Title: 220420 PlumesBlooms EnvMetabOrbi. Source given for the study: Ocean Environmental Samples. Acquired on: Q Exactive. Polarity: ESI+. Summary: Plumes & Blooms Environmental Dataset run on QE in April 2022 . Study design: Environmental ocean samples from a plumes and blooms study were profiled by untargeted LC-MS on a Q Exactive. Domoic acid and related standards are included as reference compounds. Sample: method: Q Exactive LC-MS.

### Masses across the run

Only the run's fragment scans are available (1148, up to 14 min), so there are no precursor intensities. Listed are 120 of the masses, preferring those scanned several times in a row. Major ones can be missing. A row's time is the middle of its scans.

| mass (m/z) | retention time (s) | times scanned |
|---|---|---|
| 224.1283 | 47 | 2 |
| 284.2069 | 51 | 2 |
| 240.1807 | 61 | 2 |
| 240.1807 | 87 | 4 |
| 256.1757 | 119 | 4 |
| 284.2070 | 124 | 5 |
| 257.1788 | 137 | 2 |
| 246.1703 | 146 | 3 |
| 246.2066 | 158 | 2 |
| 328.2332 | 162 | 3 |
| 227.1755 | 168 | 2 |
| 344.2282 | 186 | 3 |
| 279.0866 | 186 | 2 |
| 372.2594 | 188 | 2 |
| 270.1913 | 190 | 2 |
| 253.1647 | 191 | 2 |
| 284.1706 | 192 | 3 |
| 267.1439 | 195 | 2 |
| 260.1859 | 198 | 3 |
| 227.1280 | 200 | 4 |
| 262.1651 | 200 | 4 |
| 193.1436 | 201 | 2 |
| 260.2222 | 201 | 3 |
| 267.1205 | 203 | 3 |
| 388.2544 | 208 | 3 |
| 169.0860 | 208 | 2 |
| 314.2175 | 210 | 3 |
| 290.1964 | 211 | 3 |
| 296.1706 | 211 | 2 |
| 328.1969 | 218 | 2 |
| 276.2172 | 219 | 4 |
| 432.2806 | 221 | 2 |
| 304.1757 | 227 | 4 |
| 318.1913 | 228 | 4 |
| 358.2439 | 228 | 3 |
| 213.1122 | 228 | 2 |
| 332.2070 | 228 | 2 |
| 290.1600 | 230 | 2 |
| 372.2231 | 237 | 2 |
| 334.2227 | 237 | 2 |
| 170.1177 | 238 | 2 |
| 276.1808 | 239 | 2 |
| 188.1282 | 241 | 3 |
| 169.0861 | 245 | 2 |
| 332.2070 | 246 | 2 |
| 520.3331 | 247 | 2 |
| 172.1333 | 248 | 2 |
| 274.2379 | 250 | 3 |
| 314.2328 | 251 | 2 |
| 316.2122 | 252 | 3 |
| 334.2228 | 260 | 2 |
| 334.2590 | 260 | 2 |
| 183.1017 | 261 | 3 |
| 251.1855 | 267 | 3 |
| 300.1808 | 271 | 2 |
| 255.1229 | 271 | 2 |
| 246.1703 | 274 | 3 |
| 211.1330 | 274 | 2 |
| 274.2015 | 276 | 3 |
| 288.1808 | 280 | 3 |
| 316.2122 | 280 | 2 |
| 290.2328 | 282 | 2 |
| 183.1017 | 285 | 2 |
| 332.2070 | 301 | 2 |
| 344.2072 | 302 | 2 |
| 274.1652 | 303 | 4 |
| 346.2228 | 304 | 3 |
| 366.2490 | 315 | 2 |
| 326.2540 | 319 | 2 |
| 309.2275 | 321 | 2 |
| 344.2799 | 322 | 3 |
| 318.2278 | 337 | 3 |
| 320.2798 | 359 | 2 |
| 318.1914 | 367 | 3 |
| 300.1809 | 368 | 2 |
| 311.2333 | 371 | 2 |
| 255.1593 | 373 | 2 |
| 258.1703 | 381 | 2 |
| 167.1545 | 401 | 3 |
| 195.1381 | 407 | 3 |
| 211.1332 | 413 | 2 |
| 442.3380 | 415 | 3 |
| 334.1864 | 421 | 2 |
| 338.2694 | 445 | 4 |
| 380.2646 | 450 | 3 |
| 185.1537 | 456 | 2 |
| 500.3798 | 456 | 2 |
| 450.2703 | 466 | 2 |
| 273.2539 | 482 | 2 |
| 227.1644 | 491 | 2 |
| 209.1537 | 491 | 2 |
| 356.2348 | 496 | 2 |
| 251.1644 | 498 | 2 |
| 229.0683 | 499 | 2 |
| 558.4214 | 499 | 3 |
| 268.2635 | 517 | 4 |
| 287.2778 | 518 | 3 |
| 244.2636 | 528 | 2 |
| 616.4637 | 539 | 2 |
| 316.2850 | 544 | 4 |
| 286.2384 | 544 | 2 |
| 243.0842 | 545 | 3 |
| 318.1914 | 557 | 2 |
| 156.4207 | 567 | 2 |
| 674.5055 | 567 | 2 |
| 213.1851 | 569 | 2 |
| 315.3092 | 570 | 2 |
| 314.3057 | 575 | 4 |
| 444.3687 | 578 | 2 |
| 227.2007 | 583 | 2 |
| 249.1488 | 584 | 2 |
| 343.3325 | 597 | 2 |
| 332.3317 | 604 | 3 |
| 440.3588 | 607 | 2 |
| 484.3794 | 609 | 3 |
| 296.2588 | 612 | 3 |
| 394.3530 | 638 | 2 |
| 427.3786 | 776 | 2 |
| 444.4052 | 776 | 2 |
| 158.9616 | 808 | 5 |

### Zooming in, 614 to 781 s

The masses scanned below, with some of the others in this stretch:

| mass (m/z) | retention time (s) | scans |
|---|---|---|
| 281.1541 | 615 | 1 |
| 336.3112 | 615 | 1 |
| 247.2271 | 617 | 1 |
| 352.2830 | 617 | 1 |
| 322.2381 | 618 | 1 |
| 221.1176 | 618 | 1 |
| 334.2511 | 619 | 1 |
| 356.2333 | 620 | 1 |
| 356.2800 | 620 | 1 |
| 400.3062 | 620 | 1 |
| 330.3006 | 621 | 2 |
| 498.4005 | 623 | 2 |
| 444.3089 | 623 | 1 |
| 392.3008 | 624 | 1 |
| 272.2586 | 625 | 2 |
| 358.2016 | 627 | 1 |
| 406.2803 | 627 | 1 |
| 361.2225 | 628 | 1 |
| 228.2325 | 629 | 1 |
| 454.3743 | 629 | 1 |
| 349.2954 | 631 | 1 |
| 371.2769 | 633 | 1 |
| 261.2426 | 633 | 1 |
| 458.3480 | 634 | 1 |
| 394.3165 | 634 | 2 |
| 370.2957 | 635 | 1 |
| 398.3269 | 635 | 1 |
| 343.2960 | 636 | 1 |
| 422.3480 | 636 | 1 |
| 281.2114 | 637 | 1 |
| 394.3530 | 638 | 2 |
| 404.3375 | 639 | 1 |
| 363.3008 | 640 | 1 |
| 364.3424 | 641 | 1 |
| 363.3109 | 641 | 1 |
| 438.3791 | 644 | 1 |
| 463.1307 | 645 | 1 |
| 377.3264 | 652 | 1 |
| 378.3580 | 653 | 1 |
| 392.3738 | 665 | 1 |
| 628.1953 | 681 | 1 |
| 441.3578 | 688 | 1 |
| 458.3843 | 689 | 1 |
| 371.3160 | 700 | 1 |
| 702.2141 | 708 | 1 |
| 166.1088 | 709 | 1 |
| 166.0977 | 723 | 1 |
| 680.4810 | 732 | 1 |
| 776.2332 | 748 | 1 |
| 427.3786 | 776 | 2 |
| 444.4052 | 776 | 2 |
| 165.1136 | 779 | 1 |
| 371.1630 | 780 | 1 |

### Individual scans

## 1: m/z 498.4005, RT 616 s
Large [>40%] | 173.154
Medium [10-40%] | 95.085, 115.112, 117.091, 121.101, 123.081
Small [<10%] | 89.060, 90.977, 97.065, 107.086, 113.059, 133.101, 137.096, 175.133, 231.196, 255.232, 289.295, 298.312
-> Likely formula C25H52O8 ([M+NH4]+, ion C25H56NO8+). Confidence 0.91.
Peak formulas, by exact mass: 255.232: C16H31O2+ | 231.196: C13H27O3+ | 175.133: C9H19O3+ | 173.154: C10H21O2+ | 137.096: C9H13O+ | 133.101: C10H13+ | 121.101: C9H13+ | 117.091: C6H13O2+ | 115.112: C7H15O+ | 113.059: C6H9O2+ | 107.086: C8H11+ | 97.065: C6H9O+ | 95.085: C7H11+ | 89.060: C4H9O2+
Candidates for C25H52O8 [M+NH4]+, with the chance of each: CCCCOCC(C)OCC(C)OCC(C)OCC(C)OCC(C)OCC(C)OCC(C)O: 0.29 | CC(C)COC(C)COC(C)COC(C)COC(C)COC(C)COC(C)COC(C)CO: 0.05 | CCCCOC(C)COC(C)COC(C)COC(C)COC(C)COC(C)COC(C)CO: 0.04 | not listed: 0.62

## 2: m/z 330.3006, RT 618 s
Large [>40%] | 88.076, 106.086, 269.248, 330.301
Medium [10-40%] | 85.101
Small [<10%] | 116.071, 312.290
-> Level 3: related to the [M+H]+ ion of Lauryl diethanolamide, CCCCCCCCCCCC(=O)N(CCO)CCO, with +C3H6 (+42.0470 Da). 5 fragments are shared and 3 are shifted. Ion C19H40NO3+, neutral C19H39NO3. Suggests C3H6 more (longer chain). The link is tentative.
Peak formulas, by exact mass: 330.301: precursor | 312.290: C19H38NO2+ | 269.248: C17H33O2+ | 106.086: C4H12NO2+ | 88.076: C4H10NO+ | 85.101: C6H13+

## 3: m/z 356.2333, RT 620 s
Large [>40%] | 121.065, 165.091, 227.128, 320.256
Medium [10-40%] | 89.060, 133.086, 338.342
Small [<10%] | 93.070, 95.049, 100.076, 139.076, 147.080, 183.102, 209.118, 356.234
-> Losses from the precursor: HCl to 320.256. Small ions: 165.091 C10H13O2+, 139.076 C8H11O2+, 133.086 C6H13O3+, 121.065 C8H9O+, 93.070 C7H9+, 89.060 C4H9O2+. Often a marker: 133.086 (polyethylene glycol unit), 89.060 (polyethylene glycol unit); isomers are possible.

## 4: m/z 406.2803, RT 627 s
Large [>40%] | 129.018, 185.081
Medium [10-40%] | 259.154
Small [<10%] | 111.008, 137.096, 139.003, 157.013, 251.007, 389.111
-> Likely formula C20H36O7 ([M+NH4]+, ion C20H40NO7+). Confidence 0.99.
Peak formulas, by exact mass: 259.154: C13H23O5+ | 185.081: C9H13O4+ | 157.013: C6H5O5+ | 137.096: C9H13O+ | 129.018: C5H5O4+ | 111.008: C5H3O3+
Candidates for C20H36O7 [M+NH4]+, with the chance of each: CCCCCCOC(=O)C(O)(CC(=O)OCCCC)CC(=O)OCCCC: 0.28 | CCCCCCOC(=O)CC(O)(CC(=O)OCCCC)C(=O)OCCCC (in silico): 0.15 | tributyl 2-ethoxypropane-1,2,3-tricarboxylate, CCCCOC(=O)CC(CC(=O)OCCCC)(OCC)C(=O)OCCCC: 0.04 | not listed: 0.53

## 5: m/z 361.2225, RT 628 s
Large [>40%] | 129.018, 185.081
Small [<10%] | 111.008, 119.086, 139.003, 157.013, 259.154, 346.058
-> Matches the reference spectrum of Tributyl citrate. Formula C18H32O7, ion [M+H]+, structure CCCCOC(=O)CC(O)(CC(=O)OCCCC)C(=O)OCCCC.
Peak formulas, by exact mass: 185.081: C9H13O4+ | 157.013: C6H5O5+ | 129.018: C5H5O4+ | 111.008: C5H3O3+

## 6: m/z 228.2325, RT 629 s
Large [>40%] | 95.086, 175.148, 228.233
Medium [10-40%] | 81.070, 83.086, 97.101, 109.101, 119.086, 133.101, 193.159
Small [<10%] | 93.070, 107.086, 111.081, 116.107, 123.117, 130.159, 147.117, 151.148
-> Likely formula C14H29NO ([M+H]+, ion C14H30NO+). Confidence 0.94.
Peak formulas, by exact mass: 228.233: precursor | 151.148: C11H19+ | 130.159: C8H20N+ | 123.117: C9H15+ | 116.107: C6H14NO+ | 111.081: C7H11O+ | 109.101: C8H13+ | 107.086: C8H11+ | 97.101: C7H13+ | 95.086: C7H11+ | 93.070: C7H9+ | 83.086: C6H11+ | 81.070: C6H9+
Candidates for C14H29NO [M+H]+, with the chance of each: 2-aminotetradec-3-en-1-ol, CCCCCCCCCCC=CC(N)CO: 0.27 | not listed: 0.73

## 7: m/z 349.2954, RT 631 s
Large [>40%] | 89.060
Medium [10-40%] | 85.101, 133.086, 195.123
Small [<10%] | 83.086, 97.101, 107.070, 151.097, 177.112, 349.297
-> Ion formula C19H41O5+; adduct and structure open. Confidence 1.00.
Peak formulas, by exact mass: 349.297: precursor | 195.123: C8H19O5+ | 151.097: C6H15O4+ | 107.070: C4H11O3+ | 85.101: C6H13+

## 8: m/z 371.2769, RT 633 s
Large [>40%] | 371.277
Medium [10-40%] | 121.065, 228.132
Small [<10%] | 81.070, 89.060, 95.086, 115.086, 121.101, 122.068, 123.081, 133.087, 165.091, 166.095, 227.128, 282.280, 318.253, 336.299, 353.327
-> Ion formula C19H40NaO5+; adduct and structure open. Another ion of the same compound would help confirm this.

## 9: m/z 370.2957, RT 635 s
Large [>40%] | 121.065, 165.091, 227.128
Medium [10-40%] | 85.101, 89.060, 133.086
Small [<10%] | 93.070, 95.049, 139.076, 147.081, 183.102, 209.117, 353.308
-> Likely formula C21H36O4 ([M+NH4]+, ion C21H40NO4+). Confidence 0.99.
Peak formulas, by exact mass: 227.128: C12H19O4+ | 165.091: C10H13O2+ | 139.076: C8H11O2+ | 121.065: C8H9O+ | 95.049: C6H7O+ | 93.070: C7H9+ | 85.101: C6H13+
Candidates for C21H36O4 [M+NH4]+, with the chance of each: CCCCCCC(C)(C)c1ccc(OCCOCCOCCO)cc1: 0.29 | not listed: 0.71

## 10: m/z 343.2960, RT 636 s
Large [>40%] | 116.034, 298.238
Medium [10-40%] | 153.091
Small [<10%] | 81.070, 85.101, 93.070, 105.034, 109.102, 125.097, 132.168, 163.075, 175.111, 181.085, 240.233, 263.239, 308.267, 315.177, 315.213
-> Ion formula probably C19H39N2O3+. Confidence 0.67.
Peak formulas, by exact mass: 298.238: C17H32NO3+ | 240.233: C15H30NO+ | 181.085: C10H13O3+ | 175.111: C12H15O+ | 163.075: C10H11O2+ | 153.091: C9H13O2+ | 125.097: C8H13O+ | 116.034: C4H6NO3+ | 109.102: C8H13+ | 105.034: C7H5O+ | 85.101: C6H13+ | 81.070: C6H9+

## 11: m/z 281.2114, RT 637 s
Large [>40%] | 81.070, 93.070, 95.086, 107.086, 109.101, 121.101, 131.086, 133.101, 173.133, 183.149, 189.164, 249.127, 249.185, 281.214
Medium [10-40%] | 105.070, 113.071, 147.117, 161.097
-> Ion formula C17H29O3+; adduct and structure open. Confidence 1.00.
Peak formulas, by exact mass: 281.214: precursor | 249.185: C16H25O2+ | 189.164: C14H21+ | 147.117: C11H15+ | 133.101: C10H13+ | 131.086: C10H11+ | 121.101: C9H13+ | 109.101: C8H13+ | 107.086: C8H11+ | 105.070: C8H9+ | 95.086: C7H11+ | 93.070: C7H9+ | 81.070: C6H9+

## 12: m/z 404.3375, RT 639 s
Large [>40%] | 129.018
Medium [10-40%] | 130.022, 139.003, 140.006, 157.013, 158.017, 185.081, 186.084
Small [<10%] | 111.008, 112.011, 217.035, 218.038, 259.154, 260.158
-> Small ions: 157.013 C6H5O5+, 129.018 C5H5O4+, 111.008 C5H3O3+.

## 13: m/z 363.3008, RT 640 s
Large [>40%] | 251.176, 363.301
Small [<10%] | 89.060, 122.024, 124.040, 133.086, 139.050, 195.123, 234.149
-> Ion formula probably C22H39N2O2+. Confidence 0.78.
Peak formulas, by exact mass: 363.301: precursor | 251.176: C14H23N2O2+ | 139.050: C6H7N2O2+ | 122.024: C6H4NO2+
Candidates for C22H38N2O2 [M+H]+, with the chance of each: CCCCCC(C)(C)NC1=CC(=O)C(NC(C)(C)CCCCC)=CC1=O: 0.10 | CCCCC(CC)CC1NC(=O)C2=C1C(=O)NC2CC(CC)CCCC: 0.06 | 4-(octylamino)-6-octyliminocyclohex-4-ene-1,3-dione, CCCCCCCCN=C1C=C(NCCCCCCCC)C(=O)CC1=O: 0.03 | not listed: 0.81

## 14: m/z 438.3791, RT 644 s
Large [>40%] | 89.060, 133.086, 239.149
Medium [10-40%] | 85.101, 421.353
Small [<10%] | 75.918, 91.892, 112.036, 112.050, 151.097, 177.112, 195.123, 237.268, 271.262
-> Likely formula C23H48O6 ([M+NH4]+, ion C23H52NO6+). Confidence 0.97. Class: Organooxygen compounds.
Peak formulas, by exact mass: 421.353: C23H49O6+ | 239.149: C10H23O6+ | 195.123: C8H19O5+ | 151.097: C6H15O4+ | 85.101: C6H13+

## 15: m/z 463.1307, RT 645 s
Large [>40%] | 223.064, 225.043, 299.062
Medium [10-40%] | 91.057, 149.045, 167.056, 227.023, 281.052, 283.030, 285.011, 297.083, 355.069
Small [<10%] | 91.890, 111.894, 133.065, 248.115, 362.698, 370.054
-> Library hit: CC1CN(c2ccc(OC(F)(F)F)cc2)CC(C)N1S(=O)(=O)c1cccc2c1CC(C(=O)O)C2; C23H25F3N2O5S; [M+H-2H2O]+.
Peak formulas, by exact mass: 355.069: C19H10F3N2O2+ | 299.062: C16H9F2N2O2+ | 297.083: C20H10FN2+ | 283.030: C15H9NO3S+• | 281.052: C16H7F2N2O+ | 91.057: C4H11S+

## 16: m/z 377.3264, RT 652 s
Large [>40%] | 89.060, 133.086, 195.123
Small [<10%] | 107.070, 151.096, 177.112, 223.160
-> Likely formula C21H44O5 ([M+H]+, ion C21H45O5+). Confidence 0.98. Class: Organooxygen compounds.
Peak formulas, by exact mass: 195.123: C8H19O5+ | 151.096: C6H15O4+ | 107.070: C4H11O3+
Candidates for C21H44O5 [M+H]+, with the chance of each: 2-[2-[2-(2-tridecoxyethoxy)ethoxy]ethoxy]ethanol, CCCCCCCCCCCCCOCCOCCOCCOCCO: 0.46 | 2-[2-[2-[2-(11-methyldodecoxy)ethoxy]ethoxy]ethoxy]ethanol, CC(C)CCCCCCCCCCOCCOCCOCCOCCO: 0.03 | not listed: 0.51

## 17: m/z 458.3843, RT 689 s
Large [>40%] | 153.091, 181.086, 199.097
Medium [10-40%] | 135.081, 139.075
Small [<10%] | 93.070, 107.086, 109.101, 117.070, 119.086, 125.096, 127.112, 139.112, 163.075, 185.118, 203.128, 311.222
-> Ion formula C26H52NO5+; adduct and structure open. Confidence 0.98.
Peak formulas, by exact mass: 203.128: C10H19O4+ | 199.097: C10H15O4+ | 181.086: C10H13O3+ | 153.091: C9H13O2+ | 139.075: C8H11O2+ | 135.081: C9H11O+ | 127.112: C8H15O+ | 125.096: C8H13O+ | 93.070: C7H9+

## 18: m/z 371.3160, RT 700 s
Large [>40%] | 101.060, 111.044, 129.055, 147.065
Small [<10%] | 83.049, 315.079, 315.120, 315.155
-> Level 2: Di(2-ethylhexyl) adipate | C22H42O4 | [M+H]+ | CCCCC(CC)COC(=O)CCCCC(=O)OCC(CC)CCCC.
Peak formulas, by exact mass: 147.065: C6H11O4+ | 129.055: C6H9O3+ | 111.044: C6H7O2+ | 101.060: C5H9O2+ | 83.049: C5H7O+

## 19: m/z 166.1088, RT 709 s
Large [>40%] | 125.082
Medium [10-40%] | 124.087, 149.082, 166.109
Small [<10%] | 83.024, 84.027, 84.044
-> Ion formula C7H12N5+; adduct and structure open. Confidence 1.00.
Peak formulas, by exact mass: 166.109: precursor | 149.082: C7H9N4+ | 125.082: C5H9N4+ | 124.087: C6H10N3+

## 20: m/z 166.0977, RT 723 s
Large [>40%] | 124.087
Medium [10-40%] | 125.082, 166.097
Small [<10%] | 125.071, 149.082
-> Likely formula C8H11N3O ([M+H]+, ion C8H12N3O+). Confidence 1.00.
Peak formulas, by exact mass: 166.097: precursor | 125.071: C6H9N2O+ | 124.087: C6H10N3+
Candidates for C8H11N3O [M+H]+, with the chance of each: N-(2,5-dimethylpyrimidin-4-yl)acetamide, CC(=O)Nc1nc(C)ncc1C (in silico): 0.08 | N-(2,6-dimethylpyrimidin-4-yl)acetamide, CC(=O)Nc1cc(C)nc(C)n1 (in silico): 0.06 | N-(4,6-dimethylpyrimidin-2-yl)acetamide, CC(=O)Nc1nc(C)cc(C)n1: 0.06 | not listed: 0.80

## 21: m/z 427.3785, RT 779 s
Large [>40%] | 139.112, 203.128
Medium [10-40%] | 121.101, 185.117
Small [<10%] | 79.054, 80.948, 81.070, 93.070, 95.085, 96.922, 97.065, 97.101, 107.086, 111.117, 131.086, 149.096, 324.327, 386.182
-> Likely formula C26H50O4 ([M+H]+, ion C26H51O4+). Confidence 0.98.
Peak formulas, by exact mass: 203.128: C10H19O4+ | 185.117: C10H17O3+ | 139.112: C9H15O+ | 121.101: C9H13+ | 93.070: C7H9+ | 81.070: C6H9+
Candidates for C26H50O4 [M+H]+, with the chance of each: bis (2ethylhexyl) sebacate, CCCCC(CC)COC(=O)CCCCCCCCC(=O)OCC(CC)CCCC: 0.23 | Dioctyl sebacate, CCCCCCCCOC(=O)CCCCCCCCC(=O)OCCCCCCCC: 0.09 | 10-O-(2-ethylhexyl) 1-O-octyl decanedioate, CCCCCCCCOC(=O)CCCCCCCCC(=O)OCC(CC)CCCC: 0.05 | bis(6-methylheptyl) decanedioate, CC(C)CCCCCOC(=O)CCCCCCCCC(=O)OCCCCCC(C)C: 0.04 | not listed: 0.59

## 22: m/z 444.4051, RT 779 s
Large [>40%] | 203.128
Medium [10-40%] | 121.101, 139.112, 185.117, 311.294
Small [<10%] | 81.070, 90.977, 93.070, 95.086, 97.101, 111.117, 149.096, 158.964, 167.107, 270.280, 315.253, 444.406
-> Elutes with scan 21, and together they fit one molecule, C26H50O4, as [M+H]+ there and [M+NH4]+ here. The ion is then C26H54NO4+.
Peak formulas, by exact mass: 444.406: precursor | 315.253: C18H35O4+ | 311.294: C20H39O2+ | 270.280: C17H36NO+ | 203.128: C10H19O4+ | 185.117: C10H17O3+ | 139.112: C9H15O+ | 121.101: C9H13+ | 81.070: C6H9+
Candidates for C26H50O4 [M+NH4]+, with the chance of each: bis (2ethylhexyl) sebacate, CCCCC(CC)COC(=O)CCCCCCCCC(=O)OCC(CC)CCCC: 0.22 | Dioctyl sebacate, CCCCCCCCOC(=O)CCCCCCCCC(=O)OCCCCCCCC: 0.08 | not listed: 0.70

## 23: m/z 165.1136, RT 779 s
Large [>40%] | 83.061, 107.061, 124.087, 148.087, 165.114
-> Ion formula C8H13N4+; adduct and structure open. Confidence 1.00.
Peak formulas, by exact mass: 165.114: precursor | 148.087: C8H10N3+ | 124.087: C6H10N3+ | 107.061: C6H7N2+ | 83.061: C4H7N2+

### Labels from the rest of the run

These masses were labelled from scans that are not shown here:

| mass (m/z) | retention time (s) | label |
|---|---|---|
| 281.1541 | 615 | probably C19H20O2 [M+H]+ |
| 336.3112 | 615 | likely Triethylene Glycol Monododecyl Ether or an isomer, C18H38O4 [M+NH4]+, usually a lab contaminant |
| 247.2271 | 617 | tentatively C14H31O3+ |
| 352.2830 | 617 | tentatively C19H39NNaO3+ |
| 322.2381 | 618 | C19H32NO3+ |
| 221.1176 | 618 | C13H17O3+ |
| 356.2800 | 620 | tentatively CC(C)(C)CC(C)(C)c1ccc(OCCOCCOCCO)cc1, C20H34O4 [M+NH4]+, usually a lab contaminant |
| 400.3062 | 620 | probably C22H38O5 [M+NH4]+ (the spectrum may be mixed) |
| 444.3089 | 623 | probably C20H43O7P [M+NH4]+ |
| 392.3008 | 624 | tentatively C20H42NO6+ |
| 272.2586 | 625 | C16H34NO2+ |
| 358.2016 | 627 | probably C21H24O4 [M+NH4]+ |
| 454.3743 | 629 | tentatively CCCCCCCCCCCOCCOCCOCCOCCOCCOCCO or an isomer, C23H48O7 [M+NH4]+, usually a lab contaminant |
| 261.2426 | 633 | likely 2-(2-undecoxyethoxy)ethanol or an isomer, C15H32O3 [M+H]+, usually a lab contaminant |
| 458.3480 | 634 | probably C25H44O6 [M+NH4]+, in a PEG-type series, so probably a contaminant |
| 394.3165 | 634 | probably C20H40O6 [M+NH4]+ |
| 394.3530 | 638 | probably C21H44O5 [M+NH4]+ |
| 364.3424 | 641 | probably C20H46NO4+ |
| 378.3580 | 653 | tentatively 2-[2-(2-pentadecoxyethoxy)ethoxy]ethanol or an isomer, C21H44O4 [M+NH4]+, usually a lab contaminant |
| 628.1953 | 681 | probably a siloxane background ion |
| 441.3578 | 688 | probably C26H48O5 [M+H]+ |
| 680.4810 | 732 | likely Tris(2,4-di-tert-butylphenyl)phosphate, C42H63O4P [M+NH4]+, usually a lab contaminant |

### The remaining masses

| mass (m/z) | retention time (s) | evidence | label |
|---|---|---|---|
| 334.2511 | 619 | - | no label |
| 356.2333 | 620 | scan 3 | no label |
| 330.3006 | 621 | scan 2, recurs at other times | probably C19H39NO3 [M+H]+ (perhaps background, or a peak's tail) |
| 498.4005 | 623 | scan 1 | probably C25H52O8 [M+NH4]+ |
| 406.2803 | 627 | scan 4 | probably C20H36O7 [M+NH4]+ |
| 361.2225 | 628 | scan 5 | putatively Tributyl citrate, C18H32O7 [M+H]+, usually a lab contaminant |
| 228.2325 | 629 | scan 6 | probably C14H29NO [M+H]+ |
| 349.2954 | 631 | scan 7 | C19H41O5+ |
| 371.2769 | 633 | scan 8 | probably C19H40NaO5+ |
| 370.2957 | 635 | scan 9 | probably C21H36O4 [M+NH4]+, in a PEG-type series, so probably a contaminant |
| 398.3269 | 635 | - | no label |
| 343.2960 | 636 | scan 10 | tentatively C19H39N2O3+ |
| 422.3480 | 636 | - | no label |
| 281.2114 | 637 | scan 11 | C17H29O3+ |
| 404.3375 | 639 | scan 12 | no label |
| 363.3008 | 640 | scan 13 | tentatively C22H39N2O2+ |
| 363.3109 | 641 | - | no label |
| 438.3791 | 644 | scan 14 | probably C23H48O6 [M+NH4]+ |
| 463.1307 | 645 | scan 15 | putatively CC1CN(c2ccc(OC(F)(F)F)cc2)CC(C)N1S(=O)(=O)c1cccc2c1CC(C(=O)O)C2, C23H25F3N2O5S [M+H-2H2O]+ |
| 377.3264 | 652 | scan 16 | probably C21H44O5 [M+H]+ |
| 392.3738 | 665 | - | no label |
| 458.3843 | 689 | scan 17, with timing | probably [M+NH4]+ of the molecule that gives 441.3578 (C26H48O5) |
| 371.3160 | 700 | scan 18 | putatively Di(2-ethylhexyl) adipate, C22H42O4 [M+H]+, usually a lab contaminant |
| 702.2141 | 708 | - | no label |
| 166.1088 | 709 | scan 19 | C7H12N5+ |
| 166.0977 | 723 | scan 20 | probably C8H11N3O [M+H]+ |
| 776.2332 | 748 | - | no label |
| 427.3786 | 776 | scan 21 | probably C26H50O4 [M+H]+ |
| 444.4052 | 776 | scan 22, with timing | probably [M+NH4]+ of the molecule that gives 427.3786 (C26H50O4) |
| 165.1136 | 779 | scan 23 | C8H13N4+ |
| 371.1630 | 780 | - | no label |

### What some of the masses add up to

- At 688 s, 2 masses probably come from one molecule, C26H48O5: 441.3578 [M+H]+ and 458.3843 [M+NH4]+.
- At 776 s, 2 masses probably come from one molecule, C26H50O4: 427.3786 [M+H]+ and 444.4052 [M+NH4]+.